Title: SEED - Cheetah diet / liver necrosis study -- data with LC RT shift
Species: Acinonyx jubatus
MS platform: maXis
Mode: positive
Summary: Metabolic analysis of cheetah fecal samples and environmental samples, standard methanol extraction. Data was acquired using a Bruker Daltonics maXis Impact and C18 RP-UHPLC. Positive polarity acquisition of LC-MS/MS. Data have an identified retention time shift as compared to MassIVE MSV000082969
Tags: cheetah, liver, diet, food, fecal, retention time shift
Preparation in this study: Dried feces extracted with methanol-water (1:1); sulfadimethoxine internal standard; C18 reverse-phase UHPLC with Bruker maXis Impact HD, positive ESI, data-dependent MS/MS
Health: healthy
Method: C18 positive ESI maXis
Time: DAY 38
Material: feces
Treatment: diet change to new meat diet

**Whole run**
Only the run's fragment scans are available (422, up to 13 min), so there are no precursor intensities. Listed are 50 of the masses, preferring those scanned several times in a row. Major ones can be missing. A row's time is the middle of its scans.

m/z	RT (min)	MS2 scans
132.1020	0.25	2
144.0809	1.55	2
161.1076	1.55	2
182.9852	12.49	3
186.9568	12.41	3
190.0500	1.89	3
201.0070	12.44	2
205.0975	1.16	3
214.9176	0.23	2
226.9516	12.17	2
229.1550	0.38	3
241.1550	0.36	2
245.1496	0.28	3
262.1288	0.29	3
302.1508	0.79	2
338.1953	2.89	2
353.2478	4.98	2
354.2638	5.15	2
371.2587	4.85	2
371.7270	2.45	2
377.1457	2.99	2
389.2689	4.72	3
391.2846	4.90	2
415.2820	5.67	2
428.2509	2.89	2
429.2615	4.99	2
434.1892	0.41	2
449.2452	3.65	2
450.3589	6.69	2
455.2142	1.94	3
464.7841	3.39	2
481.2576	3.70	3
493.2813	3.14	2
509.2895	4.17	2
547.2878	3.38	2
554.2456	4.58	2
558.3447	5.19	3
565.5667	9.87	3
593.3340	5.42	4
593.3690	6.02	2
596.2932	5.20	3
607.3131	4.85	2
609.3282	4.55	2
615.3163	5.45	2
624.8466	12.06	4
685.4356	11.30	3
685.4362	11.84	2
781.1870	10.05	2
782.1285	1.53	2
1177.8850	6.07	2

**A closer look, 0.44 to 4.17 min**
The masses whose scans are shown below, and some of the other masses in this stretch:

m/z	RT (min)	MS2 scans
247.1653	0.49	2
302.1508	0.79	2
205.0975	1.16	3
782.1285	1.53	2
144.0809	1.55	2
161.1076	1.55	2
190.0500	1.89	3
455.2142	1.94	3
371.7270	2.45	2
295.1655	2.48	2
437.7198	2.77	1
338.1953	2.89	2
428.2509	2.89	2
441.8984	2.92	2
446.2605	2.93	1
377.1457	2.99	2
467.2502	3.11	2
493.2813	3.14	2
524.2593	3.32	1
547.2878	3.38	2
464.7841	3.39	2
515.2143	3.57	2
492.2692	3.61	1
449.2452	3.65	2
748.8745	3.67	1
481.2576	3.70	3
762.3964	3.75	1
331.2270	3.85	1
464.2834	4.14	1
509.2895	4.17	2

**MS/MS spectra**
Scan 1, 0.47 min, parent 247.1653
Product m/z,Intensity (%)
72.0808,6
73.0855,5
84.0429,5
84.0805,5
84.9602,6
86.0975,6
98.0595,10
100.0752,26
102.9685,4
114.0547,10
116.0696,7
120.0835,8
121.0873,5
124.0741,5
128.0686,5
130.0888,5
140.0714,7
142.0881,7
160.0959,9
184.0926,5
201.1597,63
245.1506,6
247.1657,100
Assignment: Composition C11H23N2O4+; not identified further. Another ion of the same compound would help confirm this. Estimated probability 0.94.

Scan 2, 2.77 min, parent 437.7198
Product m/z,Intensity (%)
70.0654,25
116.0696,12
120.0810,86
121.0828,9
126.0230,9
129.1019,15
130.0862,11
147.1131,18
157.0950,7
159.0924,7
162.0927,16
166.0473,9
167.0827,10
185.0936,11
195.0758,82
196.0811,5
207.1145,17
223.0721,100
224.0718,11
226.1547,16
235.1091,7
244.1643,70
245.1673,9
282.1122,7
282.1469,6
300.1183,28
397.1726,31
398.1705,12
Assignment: By mass alone: 159.0924 C10H11N2+, 147.1131 C6H15N2O2+, 130.0862 C6H12NO2+, 120.0810 C8H10N+, 70.0654 C4H8N+. Commonly read as 120.0810 (phenylalanine immonium), 70.0654 (proline immonium), though other structures fit. No confident formula. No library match.

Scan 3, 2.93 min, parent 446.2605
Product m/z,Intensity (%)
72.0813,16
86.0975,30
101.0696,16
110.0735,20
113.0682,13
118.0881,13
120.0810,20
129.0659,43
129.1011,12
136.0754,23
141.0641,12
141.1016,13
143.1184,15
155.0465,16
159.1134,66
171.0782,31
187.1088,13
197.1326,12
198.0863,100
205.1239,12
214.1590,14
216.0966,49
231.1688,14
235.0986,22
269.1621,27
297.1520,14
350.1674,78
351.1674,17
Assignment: By mass alone: 159.1134 C7H15N2O2+, 143.1184 C7H15N2O+, 129.0659 C5H9N2O2+, 120.0810 C8H10N+, 72.0813 C4H10N+. Commonly read as 120.0810 (phenylalanine immonium), though other structures fit. No confident formula. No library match.

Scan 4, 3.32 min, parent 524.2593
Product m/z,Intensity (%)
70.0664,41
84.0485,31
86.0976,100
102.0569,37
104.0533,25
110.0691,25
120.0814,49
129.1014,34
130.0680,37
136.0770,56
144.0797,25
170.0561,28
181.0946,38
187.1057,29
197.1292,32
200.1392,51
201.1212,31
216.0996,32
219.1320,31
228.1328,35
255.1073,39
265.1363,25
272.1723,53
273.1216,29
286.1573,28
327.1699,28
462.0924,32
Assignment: By mass alone: 170.0561 C6H8N3O3+, 120.0814 C8H10N+. Commonly read as 120.0814 (phenylalanine immonium), though other structures fit. No confident formula. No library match.

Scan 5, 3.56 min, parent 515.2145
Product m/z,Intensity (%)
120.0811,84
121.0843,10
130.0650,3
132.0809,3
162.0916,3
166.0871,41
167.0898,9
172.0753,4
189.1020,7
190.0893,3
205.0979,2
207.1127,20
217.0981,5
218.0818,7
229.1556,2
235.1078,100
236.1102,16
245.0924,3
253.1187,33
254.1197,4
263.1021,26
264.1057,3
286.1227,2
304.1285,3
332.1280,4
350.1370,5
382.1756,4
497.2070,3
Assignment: Fragment formulas: 235.1078 C12H15N2O3+, 120.0811 C8H10N+. Likely formula C25H30N4O8 ([M+H]+, ion C25H31N4O8+). Estimated probability 0.99. Likely class: Polypeptides.
Ranked candidates for C25H30N4O8 [M+H]+: NC(CC(=O)O)C(=O)NC(Cc1ccccc1)C(=O)NC(CO)C(=O)NC(Cc1ccccc1)C(=O)O (in silico) (0.17); NC(Cc1ccccc1)C(=O)NC(CC(=O)O)C(=O)NC(CO)C(=O)NC(Cc1ccccc1)C(=O)O (in silico) (0.05); none of these (0.78)

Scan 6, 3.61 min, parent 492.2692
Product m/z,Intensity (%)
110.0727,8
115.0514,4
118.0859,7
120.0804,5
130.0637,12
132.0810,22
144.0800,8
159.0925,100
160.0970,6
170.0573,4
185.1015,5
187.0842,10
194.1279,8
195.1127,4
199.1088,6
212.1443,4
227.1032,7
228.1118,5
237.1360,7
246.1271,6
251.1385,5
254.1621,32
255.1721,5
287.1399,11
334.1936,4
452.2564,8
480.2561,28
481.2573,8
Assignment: By mass alone: 159.0925 C10H11N2+, 132.0810 C9H10N+, 118.0859 C5H12NO2+. Commonly read as 159.0925 (tryptophan immonium), though other structures fit. No confident formula. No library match.

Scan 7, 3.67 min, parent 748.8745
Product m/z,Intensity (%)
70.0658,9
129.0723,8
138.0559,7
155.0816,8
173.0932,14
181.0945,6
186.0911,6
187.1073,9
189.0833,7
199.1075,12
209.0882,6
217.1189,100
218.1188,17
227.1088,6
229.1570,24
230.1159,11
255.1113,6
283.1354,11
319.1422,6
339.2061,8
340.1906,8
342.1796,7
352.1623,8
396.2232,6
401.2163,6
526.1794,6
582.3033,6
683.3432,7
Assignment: By mass alone: 155.0816 C7H11N2O2+, 70.0658 C4H8N+. No confident formula. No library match.

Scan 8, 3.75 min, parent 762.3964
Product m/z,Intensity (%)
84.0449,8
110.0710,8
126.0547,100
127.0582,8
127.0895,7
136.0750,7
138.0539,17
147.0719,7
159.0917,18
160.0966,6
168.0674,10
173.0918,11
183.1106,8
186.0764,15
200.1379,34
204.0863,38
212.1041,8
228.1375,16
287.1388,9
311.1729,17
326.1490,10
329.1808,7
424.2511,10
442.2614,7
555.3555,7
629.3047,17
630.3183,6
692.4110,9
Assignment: By mass alone: 173.0918 C7H13N2O3+, 159.0917 C10H11N2+, 110.0710 C5H8N3+, 84.0449 C4H6NO+. Commonly read as 159.0917 (tryptophan immonium), though other structures fit. No confident formula. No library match.

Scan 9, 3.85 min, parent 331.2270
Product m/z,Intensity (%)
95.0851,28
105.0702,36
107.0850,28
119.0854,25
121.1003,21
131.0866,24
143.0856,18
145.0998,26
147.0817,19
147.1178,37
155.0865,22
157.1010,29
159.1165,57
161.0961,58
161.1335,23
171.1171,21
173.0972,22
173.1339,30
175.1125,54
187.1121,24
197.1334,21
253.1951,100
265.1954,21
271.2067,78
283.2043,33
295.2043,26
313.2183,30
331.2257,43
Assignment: Fragment formulas: 271.2067 C19H27O+, 253.1951 C19H25+, 159.1165 C12H15+, 157.1010 C12H13+, 147.1178 C11H15+, 105.0702 C8H9+. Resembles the [M+H-H2O]+ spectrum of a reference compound (CC1(C(=O)O)CCCC2(C)C1CCC13CC(CCC21)C1(CO)OC31, m/z 317.2111); the precursor differs by +CH2. Ion formula C21H31O3+. The link is tentative.

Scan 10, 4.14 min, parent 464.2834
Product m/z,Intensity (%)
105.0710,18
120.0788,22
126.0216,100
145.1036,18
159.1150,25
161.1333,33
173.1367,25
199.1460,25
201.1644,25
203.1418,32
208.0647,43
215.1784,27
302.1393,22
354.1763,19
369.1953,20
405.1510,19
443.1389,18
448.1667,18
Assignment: Assigned ions: 208.0647 C7H14NO4S+, 173.1367 C10H21S+, 161.1333 C12H17+, 126.0216 C2H8NO3S+. Composition C26H42NO4S+; not identified further. Estimated probability 0.97. Likely class: Steroids and steroid derivatives.
Ranked candidates for C26H43NO5S [M+H-H2O]+: CC(CCC(=O)NCCS(=O)(=O)O)C1CCC2C3CC=C4CC(O)CCC4(C)C3CCC12C (0.13); none of these (0.87)

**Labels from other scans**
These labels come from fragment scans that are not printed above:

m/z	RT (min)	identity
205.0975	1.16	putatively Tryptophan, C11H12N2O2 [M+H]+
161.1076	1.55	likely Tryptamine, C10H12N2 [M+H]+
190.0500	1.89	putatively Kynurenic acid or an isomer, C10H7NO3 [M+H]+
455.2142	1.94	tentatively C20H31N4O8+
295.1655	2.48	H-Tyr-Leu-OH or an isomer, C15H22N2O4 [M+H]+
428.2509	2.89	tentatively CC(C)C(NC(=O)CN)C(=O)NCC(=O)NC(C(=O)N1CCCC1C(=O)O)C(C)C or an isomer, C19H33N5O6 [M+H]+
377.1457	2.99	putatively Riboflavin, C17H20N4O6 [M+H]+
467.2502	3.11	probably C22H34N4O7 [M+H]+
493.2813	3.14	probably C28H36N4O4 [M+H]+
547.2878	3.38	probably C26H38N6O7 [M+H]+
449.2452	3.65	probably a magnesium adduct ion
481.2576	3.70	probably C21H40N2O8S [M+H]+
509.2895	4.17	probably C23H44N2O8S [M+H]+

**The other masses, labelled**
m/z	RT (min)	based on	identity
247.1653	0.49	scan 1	probably C11H23N2O4+
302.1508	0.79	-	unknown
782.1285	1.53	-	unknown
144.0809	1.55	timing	probably [M+H-NH3]+ of the molecule that gives 161.1076 (likely Tryptamine)
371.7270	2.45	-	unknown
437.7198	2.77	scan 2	unknown
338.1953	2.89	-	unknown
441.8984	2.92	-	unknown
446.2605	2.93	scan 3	unknown
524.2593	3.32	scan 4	unknown
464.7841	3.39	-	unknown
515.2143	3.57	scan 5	probably C25H30N4O8 [M+H]+
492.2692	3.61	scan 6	unknown
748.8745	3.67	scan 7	unknown
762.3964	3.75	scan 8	unknown
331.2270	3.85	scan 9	C21H31O3+
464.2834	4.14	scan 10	C26H42NO4S+

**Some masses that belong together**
- At 1.55 min, 2 masses probably come from one molecule, likely Tryptamine (C10H12N2): 161.1076 [M+H]+ and 144.0809 [M+H-NH3]+.